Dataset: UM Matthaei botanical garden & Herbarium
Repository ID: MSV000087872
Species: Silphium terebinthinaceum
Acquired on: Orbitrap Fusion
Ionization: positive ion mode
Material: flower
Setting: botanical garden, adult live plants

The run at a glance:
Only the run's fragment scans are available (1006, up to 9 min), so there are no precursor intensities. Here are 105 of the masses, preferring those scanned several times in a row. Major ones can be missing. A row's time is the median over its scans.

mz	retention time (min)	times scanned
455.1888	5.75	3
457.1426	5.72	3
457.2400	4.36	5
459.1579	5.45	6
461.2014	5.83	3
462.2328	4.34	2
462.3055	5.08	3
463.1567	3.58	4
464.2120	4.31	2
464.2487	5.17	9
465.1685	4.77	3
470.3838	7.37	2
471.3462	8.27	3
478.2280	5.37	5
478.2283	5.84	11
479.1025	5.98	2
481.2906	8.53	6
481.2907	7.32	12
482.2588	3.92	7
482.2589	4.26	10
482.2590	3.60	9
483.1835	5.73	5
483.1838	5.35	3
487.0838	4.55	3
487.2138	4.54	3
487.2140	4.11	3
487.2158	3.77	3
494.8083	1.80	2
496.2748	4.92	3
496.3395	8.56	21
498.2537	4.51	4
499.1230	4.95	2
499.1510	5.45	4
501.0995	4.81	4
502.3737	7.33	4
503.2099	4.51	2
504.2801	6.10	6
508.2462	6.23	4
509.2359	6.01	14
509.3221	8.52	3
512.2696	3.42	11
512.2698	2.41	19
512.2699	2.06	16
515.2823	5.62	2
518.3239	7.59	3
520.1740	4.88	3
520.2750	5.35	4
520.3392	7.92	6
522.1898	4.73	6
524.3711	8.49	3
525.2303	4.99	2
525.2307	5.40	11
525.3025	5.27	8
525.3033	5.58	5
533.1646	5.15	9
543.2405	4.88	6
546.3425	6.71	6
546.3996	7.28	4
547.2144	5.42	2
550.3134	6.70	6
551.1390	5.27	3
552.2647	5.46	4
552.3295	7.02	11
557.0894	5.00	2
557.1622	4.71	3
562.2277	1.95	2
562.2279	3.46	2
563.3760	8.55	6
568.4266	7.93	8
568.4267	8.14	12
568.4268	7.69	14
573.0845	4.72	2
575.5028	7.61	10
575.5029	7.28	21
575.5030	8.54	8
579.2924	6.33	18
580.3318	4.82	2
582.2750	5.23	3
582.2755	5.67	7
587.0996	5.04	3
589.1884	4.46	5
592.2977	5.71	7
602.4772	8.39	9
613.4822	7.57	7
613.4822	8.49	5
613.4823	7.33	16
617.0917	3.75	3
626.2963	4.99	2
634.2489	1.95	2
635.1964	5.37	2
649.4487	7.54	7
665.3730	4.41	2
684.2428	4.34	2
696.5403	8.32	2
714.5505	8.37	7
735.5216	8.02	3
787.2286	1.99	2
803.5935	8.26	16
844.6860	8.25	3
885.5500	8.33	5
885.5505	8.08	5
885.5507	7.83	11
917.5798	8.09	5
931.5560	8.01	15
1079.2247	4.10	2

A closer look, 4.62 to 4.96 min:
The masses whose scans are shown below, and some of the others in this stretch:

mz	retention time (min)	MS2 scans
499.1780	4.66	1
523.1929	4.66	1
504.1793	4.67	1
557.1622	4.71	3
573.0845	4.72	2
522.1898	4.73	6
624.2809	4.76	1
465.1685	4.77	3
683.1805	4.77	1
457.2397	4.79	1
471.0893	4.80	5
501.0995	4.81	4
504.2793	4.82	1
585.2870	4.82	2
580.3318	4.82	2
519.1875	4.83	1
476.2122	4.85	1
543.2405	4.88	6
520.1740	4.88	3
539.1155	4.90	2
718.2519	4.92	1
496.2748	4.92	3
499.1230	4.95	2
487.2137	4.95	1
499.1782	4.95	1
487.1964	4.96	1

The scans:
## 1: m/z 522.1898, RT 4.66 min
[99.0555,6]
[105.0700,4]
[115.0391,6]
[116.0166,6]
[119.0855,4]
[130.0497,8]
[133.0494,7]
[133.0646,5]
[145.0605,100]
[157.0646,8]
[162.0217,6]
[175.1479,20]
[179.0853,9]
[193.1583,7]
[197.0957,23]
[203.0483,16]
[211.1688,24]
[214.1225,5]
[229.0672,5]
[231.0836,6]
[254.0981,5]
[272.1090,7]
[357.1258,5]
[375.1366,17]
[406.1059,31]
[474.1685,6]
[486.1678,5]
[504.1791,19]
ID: C24H32N3O8S+; most likely C24H31N3O8S as [M+H]+. No structure assigned. Class: Carboxylic acids and derivatives.
Peak assignments: 504.1791 = C24H30N3O7S+ | 486.1678 = C24H28N3O6S+ | 474.1685 = C23H28N3O6S+ | 406.1059 = C18H20N3O6S+ | 375.1366 = C19H23N2O4S+ | 357.1258 = C19H21N2O3S+ | 272.1090 = C7H18N3O8+ | 254.0981 = C7H16N3O7+ | 231.0836 = C14H15OS+ | 214.1225 = C14H16NO+ | 211.1688 = C13H23O2+ | 193.1583 = C13H21O+ | 175.1479 = C13H19+ | 162.0217 = C5H8NO3S+ | 157.0646 = C11H9O+ | 145.0605 = C5H9N2O3+ | 133.0646 = C9H9O+ | 133.0494 = C5H9O4+ | 130.0497 = C5H8NO3+ | 119.0855 = C9H11+ | 116.0166 = C4H6NOS+ | 115.0391 = C5H7O3+ | 105.0700 = C8H9+ | 99.0555 = C4H7N2O+

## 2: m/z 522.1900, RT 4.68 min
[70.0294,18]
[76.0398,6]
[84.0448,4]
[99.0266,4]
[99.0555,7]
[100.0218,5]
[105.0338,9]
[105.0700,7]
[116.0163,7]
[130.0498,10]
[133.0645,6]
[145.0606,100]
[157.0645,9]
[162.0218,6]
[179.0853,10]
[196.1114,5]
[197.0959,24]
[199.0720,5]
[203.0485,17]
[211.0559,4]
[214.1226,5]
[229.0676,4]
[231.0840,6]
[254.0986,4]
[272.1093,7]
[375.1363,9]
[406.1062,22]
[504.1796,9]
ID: C24H32N3O8S+; most likely C24H31N3O8S as [M+H]+. No structure assigned. Class: Carboxylic acids and derivatives.
Peak assignments: 504.1796 = C24H30N3O7S+ | 406.1062 = C18H20N3O6S+ | 375.1363 = C19H23N2O4S+ | 254.0986 = C7H16N3O7+ | 231.0840 = C14H15OS+ | 229.0676 = C14H13OS+ | 214.1226 = C14H16NO+ | 211.0559 = C5H11N2O7+ | 199.0720 = C8H11N2O4+ | 162.0218 = C5H8NO3S+ | 157.0645 = C11H9O+ | 145.0606 = C5H9N2O3+ | 133.0645 = C9H9O+ | 130.0498 = C5H8NO3+ | 116.0163 = C4H6NOS+ | 105.0700 = C8H9+ | 105.0338 = C7H5O+ | 100.0218 = C4H6NS+ | 99.0555 = C4H7N2O+ | 99.0266 = C5H7S+ | 76.0398 = C2H6NO2+ | 70.0294 = C3H4NO+

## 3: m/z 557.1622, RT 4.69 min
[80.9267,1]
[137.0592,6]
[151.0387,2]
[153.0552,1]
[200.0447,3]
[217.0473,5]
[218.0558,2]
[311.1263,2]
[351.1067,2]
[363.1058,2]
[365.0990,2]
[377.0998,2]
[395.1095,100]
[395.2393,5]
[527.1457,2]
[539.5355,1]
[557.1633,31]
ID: C26H30NaO12+; most likely C26H30O12 as [M+Na]+. No structure assigned.
Peak assignments: 557.1633 = C26H30NaO12+ (precursor) | 395.1095 = C20H20NaO7+ | 217.0473 = C10H10NaO4+ | 137.0592 = C8H9O2+

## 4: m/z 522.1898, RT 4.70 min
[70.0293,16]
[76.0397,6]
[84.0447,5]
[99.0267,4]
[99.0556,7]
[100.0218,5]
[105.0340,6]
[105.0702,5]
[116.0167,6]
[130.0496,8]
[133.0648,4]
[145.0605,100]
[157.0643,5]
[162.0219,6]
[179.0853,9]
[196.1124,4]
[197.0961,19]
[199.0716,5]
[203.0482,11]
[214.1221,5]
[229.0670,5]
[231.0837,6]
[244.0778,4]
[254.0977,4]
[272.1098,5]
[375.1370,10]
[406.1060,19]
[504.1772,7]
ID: C24H32N3O8S+; most likely C24H31N3O8S as [M+H]+. No structure assigned. Class: Carboxylic acids and derivatives.
Peak assignments: 406.1060 = C18H20N3O6S+ | 375.1370 = C19H23N2O4S+ | 272.1098 = C16H18NOS+ | 231.0837 = C14H15OS+ | 229.0670 = C5H13N2O8+ | 214.1221 = C14H16NO+ | 199.0716 = C8H11N2O4+ | 196.1124 = C14H14N+ | 162.0219 = C5H8NO3S+ | 157.0643 = C11H9O+ | 145.0605 = C5H9N2O3+ | 133.0648 = C9H9O+ | 130.0496 = C5H8NO3+ | 116.0167 = C4H6NOS+ | 105.0702 = C8H9+ | 105.0340 = C7H5O+ | 100.0218 = C4H6NS+ | 99.0556 = C4H7N2O+ | 84.0447 = C4H6NO+ | 76.0397 = C2H6NO2+ | 70.0293 = C3H4NO+

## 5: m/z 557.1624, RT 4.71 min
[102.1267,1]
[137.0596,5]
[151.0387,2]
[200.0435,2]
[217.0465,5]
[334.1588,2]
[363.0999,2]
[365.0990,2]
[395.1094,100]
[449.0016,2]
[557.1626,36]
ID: C26H30NaO12+; most likely C26H30O12 as [M+Na]+. No structure assigned.
Peak assignments: 557.1626 = C26H30NaO12+ (precursor) | 395.1094 = C20H20NaO7+ | 217.0465 = C10H10NaO4+ | 137.0596 = C8H9O2+

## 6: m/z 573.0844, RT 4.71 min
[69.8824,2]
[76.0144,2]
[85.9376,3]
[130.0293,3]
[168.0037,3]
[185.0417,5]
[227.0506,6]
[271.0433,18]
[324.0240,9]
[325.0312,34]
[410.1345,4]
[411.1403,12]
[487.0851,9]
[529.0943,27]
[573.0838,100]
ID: [M+Na]+ of C24H22O15; a weak lead is Quercetin 3-O-malonylglucoside, O=C(O)CC(=O)OCC1OC(Oc2c(-c3ccc(O)c(O)c3)oc3cc(O)cc(O)c3c2=O)C(O)C(O)C1O or something close to it. Class: Flavonoids.
Peak assignments: 573.0838 = C24H22NaO15+ (precursor) | 529.0943 = C23H22NaO13+ | 487.0851 = C21H20NaO12+ | 325.0312 = C15H10NaO7+ | 324.0240 = C15H9NaO7+• | 185.0417 = C6H10NaO5+

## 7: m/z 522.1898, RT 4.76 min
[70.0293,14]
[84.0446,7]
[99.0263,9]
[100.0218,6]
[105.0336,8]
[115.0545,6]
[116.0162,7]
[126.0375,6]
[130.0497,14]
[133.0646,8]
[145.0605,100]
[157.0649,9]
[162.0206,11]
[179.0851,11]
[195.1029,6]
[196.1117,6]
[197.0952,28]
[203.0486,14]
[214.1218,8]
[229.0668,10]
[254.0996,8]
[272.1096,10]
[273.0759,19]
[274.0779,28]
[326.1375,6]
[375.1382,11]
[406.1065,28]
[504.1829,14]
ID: C24H32N3O8S+; most likely C24H31N3O8S as [M+H]+. No structure assigned. Class: Carboxylic acids and derivatives.
Peak assignments: 406.1065 = C18H20N3O6S+ | 375.1382 = C19H23N2O4S+ | 326.1375 = C11H24N3O6S+ | 254.0996 = C16H16NS+ | 229.0668 = C5H13N2O8+ | 214.1218 = C14H16NO+ | 157.0649 = C11H9O+ | 145.0605 = C5H9N2O3+ | 133.0646 = C9H9O+ | 130.0497 = C5H8NO3+ | 126.0375 = C6H8NS+ | 116.0162 = C4H6NOS+ | 115.0545 = C9H7+ | 105.0336 = C7H5O+ | 100.0218 = C4H6NS+ | 99.0263 = C5H7S+ | 84.0446 = C4H6NO+ | 70.0293 = C3H4NO+

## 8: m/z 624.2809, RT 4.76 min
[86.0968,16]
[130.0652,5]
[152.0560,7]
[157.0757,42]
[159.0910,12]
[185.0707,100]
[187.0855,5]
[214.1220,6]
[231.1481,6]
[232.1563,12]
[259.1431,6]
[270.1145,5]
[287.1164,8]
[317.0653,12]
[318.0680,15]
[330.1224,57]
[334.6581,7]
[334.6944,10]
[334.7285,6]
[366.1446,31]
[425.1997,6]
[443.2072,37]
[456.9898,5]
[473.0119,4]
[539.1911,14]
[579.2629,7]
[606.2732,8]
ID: C35H38N5O6+; most likely C35H37N5O6 as [M+H]+. No structure assigned.
Peak assignments: 539.1911 = C30H27N4O6+ | 443.2072 = C26H27N4O3+ | 425.1997 = C31H25N2+ | 366.1446 = C20H20N3O4+ | 259.1431 = C15H19N2O2+ | 232.1563 = C12H18N5+ | 214.1220 = C14H16NO+ | 185.0707 = C11H9N2O+ | 159.0910 = C10H11N2+ | 157.0757 = C10H9N2+ | 130.0652 = C9H8N+ | 86.0968 = C5H12N+

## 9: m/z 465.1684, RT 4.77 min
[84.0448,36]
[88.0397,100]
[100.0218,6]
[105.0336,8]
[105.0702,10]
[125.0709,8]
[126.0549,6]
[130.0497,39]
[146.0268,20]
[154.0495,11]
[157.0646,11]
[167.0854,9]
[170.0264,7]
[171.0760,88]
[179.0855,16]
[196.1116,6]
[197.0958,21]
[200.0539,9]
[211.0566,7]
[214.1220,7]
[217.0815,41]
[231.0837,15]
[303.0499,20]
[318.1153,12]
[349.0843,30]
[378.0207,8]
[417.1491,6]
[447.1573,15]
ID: C22H29N2O7S+; most likely C22H28N2O7S as [M+H]+. No structure assigned.
Peak assignments: 447.1573 = C22H27N2O6S+ | 349.0843 = C16H17N2O5S+ | 318.1153 = C17H20NO3S+ | 303.0499 = C15H11O7+ | 231.0837 = C14H15OS+ | 217.0815 = C8H13N2O5+ | 214.1220 = C14H16NO+ | 196.1116 = C14H14N+ | 171.0760 = C7H11N2O3+ | 170.0264 = C7H8NO2S+ | 157.0646 = C11H9O+ | 154.0495 = C7H8NO3+ | 146.0268 = C5H8NO2S+ | 130.0497 = C5H8NO3+ | 126.0549 = C6H8NO2+ | 125.0709 = C6H9N2O+ | 105.0702 = C8H9+ | 105.0336 = C7H5O+ | 100.0218 = C4H6NS+ | 88.0397 = C3H6NO2+ | 84.0448 = C4H6NO+

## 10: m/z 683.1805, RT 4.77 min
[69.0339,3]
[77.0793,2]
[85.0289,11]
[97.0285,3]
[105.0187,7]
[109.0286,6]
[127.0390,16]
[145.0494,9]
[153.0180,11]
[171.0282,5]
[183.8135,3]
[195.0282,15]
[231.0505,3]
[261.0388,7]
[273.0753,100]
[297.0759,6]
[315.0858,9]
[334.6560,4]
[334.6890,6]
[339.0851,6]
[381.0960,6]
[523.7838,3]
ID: C30H35O18+; most likely C30H34O18 as [M+H]+. No structure assigned. Class: Flavonoids.
Candidates for C30H34O18 [M+H]+, with the chance of each: O=C(O)CC(=O)OCC1OC(OC2C(Oc3cc(O)c4c(c3)OC(c3ccc(O)cc3)CC4=O)OC(CO)C(O)C2O)C(O)C(O)C1O (in silico), p=0.08 | O=C(O)CC(=O)OCC1OC(OCC2OC(Oc3cc(O)c4c(c3)OC(c3ccc(O)cc3)CC4=O)C(O)C(O)C2O)C(O)C(O)C1O (in silico), p=0.05 | O=C(O)CC(=O)OCC1OC(OC2=Cc3c(O)cc(O)cc3OC2c2ccc(O)cc2)C(OC2OC(CO)C(O)C(O)C2O)C(O)C1O, p=0.04 | other, p=0.83
Peak assignments: 381.0960 = C21H17O7+ | 315.0858 = C17H15O6+ | 297.0759 = C17H13O5+ | 273.0753 = C15H13O5+ | 261.0388 = C13H9O6+ | 195.0282 = C9H7O5+ | 171.0282 = C7H7O5+ | 153.0180 = C7H5O4+ | 145.0494 = C6H9O4+ | 127.0390 = C6H7O3+ | 109.0286 = C6H5O2+ | 105.0187 = C3H5O4+ | 85.0289 = C4H5O2+

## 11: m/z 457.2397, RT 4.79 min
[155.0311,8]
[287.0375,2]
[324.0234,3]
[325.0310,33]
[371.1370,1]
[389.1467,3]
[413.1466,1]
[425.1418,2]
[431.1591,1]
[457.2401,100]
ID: Composition C21H38NaO9+; not identified further. This scan alone may not settle the call.

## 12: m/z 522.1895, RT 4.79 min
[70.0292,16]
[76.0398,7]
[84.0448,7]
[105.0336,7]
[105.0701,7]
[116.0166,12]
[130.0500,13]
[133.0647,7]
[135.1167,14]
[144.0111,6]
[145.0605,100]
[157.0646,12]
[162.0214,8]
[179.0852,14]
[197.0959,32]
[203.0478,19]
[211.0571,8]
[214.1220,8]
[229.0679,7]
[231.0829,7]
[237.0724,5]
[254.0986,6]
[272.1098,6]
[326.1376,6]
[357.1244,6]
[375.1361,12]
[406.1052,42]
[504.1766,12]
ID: C24H32N3O8S+; most likely C24H31N3O8S as [M+H]+. No structure assigned. Class: Carboxylic acids and derivatives.
Peak assignments: 375.1361 = C19H23N2O4S+ | 272.1098 = C16H18NOS+ | 254.0986 = C7H16N3O7+ | 229.0679 = C14H13OS+ | 214.1220 = C14H16NO+ | 211.0571 = C14H11S+ | 162.0214 = C5H8NO3S+ | 157.0646 = C11H9O+ | 145.0605 = C5H9N2O3+ | 144.0111 = C5H6NO2S+ | 135.1167 = C10H15+ | 133.0647 = C9H9O+ | 130.0500 = C5H8NO3+ | 116.0166 = C4H6NOS+ | 105.0701 = C8H9+ | 105.0336 = C7H5O+ | 84.0448 = C4H6NO+ | 76.0398 = C2H6NO2+ | 70.0292 = C3H4NO+

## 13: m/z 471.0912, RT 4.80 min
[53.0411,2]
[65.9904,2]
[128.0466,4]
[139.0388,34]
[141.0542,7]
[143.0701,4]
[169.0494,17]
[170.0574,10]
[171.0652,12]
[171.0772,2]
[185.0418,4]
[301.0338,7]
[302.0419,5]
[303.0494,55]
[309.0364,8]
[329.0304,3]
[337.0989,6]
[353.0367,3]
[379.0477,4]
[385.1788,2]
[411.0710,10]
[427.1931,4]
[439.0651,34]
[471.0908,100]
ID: C23H19O11+; most likely C23H18O11 as [M+H]+. No structure assigned.
Peak assignments: 471.0908 = C23H19O11+ (precursor) | 439.0651 = C22H15O10+ | 411.0710 = C21H15O9+ | 303.0494 = C15H11O7+ | 301.0338 = C15H9O7+ | 171.0652 = C8H11O4+ | 170.0574 = C8H10O4+• | 169.0494 = C8H9O4+ | 143.0701 = C7H11O3+ | 141.0542 = C7H9O3+ | 139.0388 = C7H7O3+

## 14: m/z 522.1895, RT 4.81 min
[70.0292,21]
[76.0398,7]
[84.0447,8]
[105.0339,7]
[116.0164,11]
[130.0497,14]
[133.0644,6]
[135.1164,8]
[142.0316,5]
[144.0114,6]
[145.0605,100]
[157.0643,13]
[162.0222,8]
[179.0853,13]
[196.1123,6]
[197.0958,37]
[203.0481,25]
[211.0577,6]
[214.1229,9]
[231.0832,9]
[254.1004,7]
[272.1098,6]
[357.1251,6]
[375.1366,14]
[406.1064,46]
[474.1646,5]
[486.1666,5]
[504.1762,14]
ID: C24H32N3O8S+; most likely C24H31N3O8S as [M+H]+. No structure assigned. Class: Carboxylic acids and derivatives.
Peak assignments: 406.1064 = C18H20N3O6S+ | 375.1366 = C19H23N2O4S+ | 272.1098 = C16H18NOS+ | 254.1004 = C16H16NS+ | 214.1229 = C14H16NO+ | 211.0577 = C14H11S+ | 162.0222 = C5H8NO3S+ | 157.0643 = C11H9O+ | 145.0605 = C5H9N2O3+ | 144.0114 = C5H6NO2S+ | 142.0316 = C6H8NOS+ | 135.1164 = C10H15+ | 133.0644 = C9H9O+ | 130.0497 = C5H8NO3+ | 116.0164 = C4H6NOS+ | 105.0339 = C7H5O+ | 84.0447 = C4H6NO+ | 76.0398 = C2H6NO2+ | 70.0292 = C3H4NO+

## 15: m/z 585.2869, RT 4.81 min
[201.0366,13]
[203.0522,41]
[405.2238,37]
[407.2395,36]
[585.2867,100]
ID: C27H46NaO12+; most likely C27H46O12 as [M+Na]+. No structure assigned. Class: Prenol lipids.
Peak assignments: 585.2867 = C27H46NaO12+ (precursor) | 407.2395 = C21H36NaO6+ | 405.2238 = C21H34NaO6+ | 203.0522 = C6H12NaO6+ | 201.0366 = C6H10NaO6+

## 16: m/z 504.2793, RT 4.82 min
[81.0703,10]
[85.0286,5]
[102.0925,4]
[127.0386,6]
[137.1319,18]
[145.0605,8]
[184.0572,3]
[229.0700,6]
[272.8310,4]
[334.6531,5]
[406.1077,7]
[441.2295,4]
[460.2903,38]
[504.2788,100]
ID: Tentative composition C24H42NO10+. This scan alone may not settle the call.
Peak assignments: 504.2788 = C24H42NO10+ (precursor) | 460.2903 = C23H42NO8+ | 229.0700 = C10H13O6+ | 137.1319 = C10H17+ | 127.0386 = C6H7O3+ | 85.0286 = C4H5O2+ | 81.0703 = C6H9+

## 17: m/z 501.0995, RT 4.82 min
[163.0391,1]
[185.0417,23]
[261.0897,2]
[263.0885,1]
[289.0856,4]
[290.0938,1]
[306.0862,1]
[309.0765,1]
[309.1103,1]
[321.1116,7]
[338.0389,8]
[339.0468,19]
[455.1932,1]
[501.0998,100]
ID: Isorhamnetin-3-O-glucoside, COc1cc(-c2oc3cc(O)cc(O)c3c(=O)c2OC2OC(CO)C(O)C(O)C2O)ccc1O or a close isomer (C22H22O12, [M+Na]+). Class: Flavonoids.
Candidates for C22H22O12 [M+Na]+, with the chance of each: Isorhamnetin-3-O-glucoside, COc1cc(-c2oc3cc(O)cc(O)c3c(=O)c2OC2OC(CO)C(O)C(O)C2O)ccc1O, p=0.48 | Rhamnetin 3-galactoside, COc1cc(O)c2c(=O)c(OC3OC(CO)C(O)C(O)C3O)c(-c3ccc(O)c(O)c3)oc2c1, p=0.38 | other, p=0.14
Peak assignments: 501.0998 = C22H22NaO12+ (precursor) | 339.0468 = C16H12NaO7+ | 338.0389 = C16H11NaO7+• | 321.1116 = C20H17O4+ | 289.0856 = C19H13O3+ | 185.0417 = C6H10NaO5+

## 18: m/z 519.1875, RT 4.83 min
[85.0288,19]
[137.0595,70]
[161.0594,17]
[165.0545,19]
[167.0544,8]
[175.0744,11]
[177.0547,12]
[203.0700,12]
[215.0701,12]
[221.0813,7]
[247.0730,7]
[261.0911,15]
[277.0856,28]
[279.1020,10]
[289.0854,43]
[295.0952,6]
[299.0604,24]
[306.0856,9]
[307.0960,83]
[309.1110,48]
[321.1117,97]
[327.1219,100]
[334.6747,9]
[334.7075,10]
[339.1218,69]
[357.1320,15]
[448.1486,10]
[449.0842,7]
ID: Composition C26H31O11+; not identified further.
Peak assignments: 357.1320 = C20H21O6+ | 339.1218 = C20H19O5+ | 327.1219 = C19H19O5+ | 321.1117 = C20H17O4+ | 309.1110 = C19H17O4+ | 307.0960 = C19H15O4+ | 299.0604 = C9H15O11+ | 279.1020 = C18H15O3+ | 277.0856 = C18H13O3+ | 261.0911 = C18H13O2+ | 221.0813 = C12H13O4+ | 215.0701 = C13H11O3+ | 203.0700 = C12H11O3+ | 177.0547 = C10H9O3+ | 175.0744 = C11H11O2+ | 167.0544 = C5H11O6+ | 165.0545 = C9H9O3+ | 161.0594 = C10H9O2+ | 137.0595 = C8H9O2+ | 85.0288 = C4H5O2+

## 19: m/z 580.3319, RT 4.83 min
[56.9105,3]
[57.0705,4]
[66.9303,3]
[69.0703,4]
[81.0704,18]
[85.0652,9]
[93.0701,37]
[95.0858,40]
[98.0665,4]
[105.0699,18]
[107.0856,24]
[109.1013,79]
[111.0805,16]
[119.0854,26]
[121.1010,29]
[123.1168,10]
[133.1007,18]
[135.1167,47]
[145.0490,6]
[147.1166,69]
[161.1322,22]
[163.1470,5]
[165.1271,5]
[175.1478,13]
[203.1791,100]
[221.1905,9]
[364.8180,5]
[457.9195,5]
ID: Appears at about the same time as scan 15, and together they fit one molecule, C27H46O12, as [M+Na]+ there and [M+NH4]+ here. That would make the ion C27H50NO12+.
Peak assignments: 221.1905 = C15H25O+ | 203.1791 = C15H23+ | 175.1478 = C13H19+ | 165.1271 = C11H17O+ | 161.1322 = C12H17+ | 147.1166 = C11H15+ | 145.0490 = C6H9O4+ | 135.1167 = C10H15+ | 133.1007 = C10H13+ | 123.1168 = C9H15+ | 121.1010 = C9H13+ | 119.0854 = C9H11+ | 111.0805 = C7H11O+ | 109.1013 = C8H13+ | 107.0856 = C8H11+ | 105.0699 = C8H9+ | 95.0858 = C7H11+ | 93.0701 = C7H9+ | 85.0652 = C5H9O+ | 81.0704 = C6H9+ | 69.0703 = C5H9+

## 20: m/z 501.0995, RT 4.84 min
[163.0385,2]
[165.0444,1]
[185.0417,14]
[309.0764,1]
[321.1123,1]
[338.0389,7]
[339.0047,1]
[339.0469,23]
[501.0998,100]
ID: [M+Na]+ of C22H22O12; a weak lead is Isorhamnetin-3-O-glucoside, COc1cc(-c2oc3cc(O)cc(O)c3c(=O)c2OC2OC(CO)C(O)C(O)C2O)ccc1O or something close to it. Class: Flavonoids.
Peak assignments: 501.0998 = C22H22NaO12+ (precursor) | 339.0469 = C16H12NaO7+ | 338.0389 = C16H11NaO7+• | 321.1123 = C20H17O4+ | 185.0417 = C6H10NaO5+ | 163.0385 = C9H7O3+

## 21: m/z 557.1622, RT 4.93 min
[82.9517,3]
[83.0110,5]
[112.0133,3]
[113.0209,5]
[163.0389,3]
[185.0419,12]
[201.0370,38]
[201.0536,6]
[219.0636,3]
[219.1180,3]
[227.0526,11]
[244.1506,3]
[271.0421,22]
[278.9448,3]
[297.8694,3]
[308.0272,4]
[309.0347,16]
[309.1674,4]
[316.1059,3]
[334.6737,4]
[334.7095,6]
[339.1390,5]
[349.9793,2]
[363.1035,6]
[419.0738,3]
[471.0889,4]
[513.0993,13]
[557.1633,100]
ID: C26H30NaO12+; most likely C26H30O12 as [M+Na]+. No structure assigned.
Peak assignments: 557.1633 = C26H30NaO12+ (precursor) | 513.0993 = C23H22NaO12+ | 471.0889 = C21H20NaO11+ | 271.0421 = C9H12NaO8+ | 227.0526 = C8H12NaO6+ | 219.0636 = C10H12NaO4+ | 201.0536 = C12H9O3+ | 201.0370 = C6H10NaO6+ | 185.0419 = C6H10NaO5+ | 163.0389 = C9H7O3+ | 113.0209 = C3H6NaO3+ | 83.0110 = C2H4NaO2+

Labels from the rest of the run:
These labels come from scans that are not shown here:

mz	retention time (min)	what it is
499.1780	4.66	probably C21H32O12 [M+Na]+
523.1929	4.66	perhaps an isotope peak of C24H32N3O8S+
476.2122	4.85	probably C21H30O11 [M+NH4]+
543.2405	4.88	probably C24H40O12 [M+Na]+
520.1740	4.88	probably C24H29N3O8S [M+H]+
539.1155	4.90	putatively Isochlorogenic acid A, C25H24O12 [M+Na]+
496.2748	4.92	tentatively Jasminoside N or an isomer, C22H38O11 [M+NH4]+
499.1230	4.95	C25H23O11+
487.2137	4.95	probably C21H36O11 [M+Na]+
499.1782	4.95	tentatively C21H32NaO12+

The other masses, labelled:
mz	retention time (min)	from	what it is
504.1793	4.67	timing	probably [M+H-H2O]+ of the molecule that gives 522.1898 (C24H31N3O8S)
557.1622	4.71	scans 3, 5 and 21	probably C26H30O12 [M+Na]+
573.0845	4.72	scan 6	tentatively Quercetin 3-O-malonylglucoside or an isomer, C24H22O15 [M+Na]+
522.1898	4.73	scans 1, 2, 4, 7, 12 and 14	probably C24H31N3O8S [M+H]+
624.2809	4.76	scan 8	probably C35H37N5O6 [M+H]+
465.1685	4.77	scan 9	probably C22H28N2O7S [M+H]+
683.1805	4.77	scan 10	probably C30H34O18 [M+H]+
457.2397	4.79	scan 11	probably C21H38NaO9+
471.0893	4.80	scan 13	probably C23H18O11 [M+H]+
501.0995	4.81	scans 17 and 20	Isorhamnetin-3-O-glucoside or an isomer, C22H22O12 [M+Na]+
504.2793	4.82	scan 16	tentatively C24H42NO10+
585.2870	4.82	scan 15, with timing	probably [M+Na]+ of the molecule that gives 580.3318 (C27H46O12)
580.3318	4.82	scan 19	probably C27H46O12 [M+NH4]+
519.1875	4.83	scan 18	C26H31O11+
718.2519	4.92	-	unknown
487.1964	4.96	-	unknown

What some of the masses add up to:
- At 4.73 min, 2 masses probably come from one molecule, C24H31N3O8S: 522.1898 [M+H]+ and 504.1793 [M+H-H2O]+.
- At 4.82 min, 2 masses probably come from one molecule, C27H46O12: 580.3318 [M+NH4]+ and 585.2870 [M+Na]+.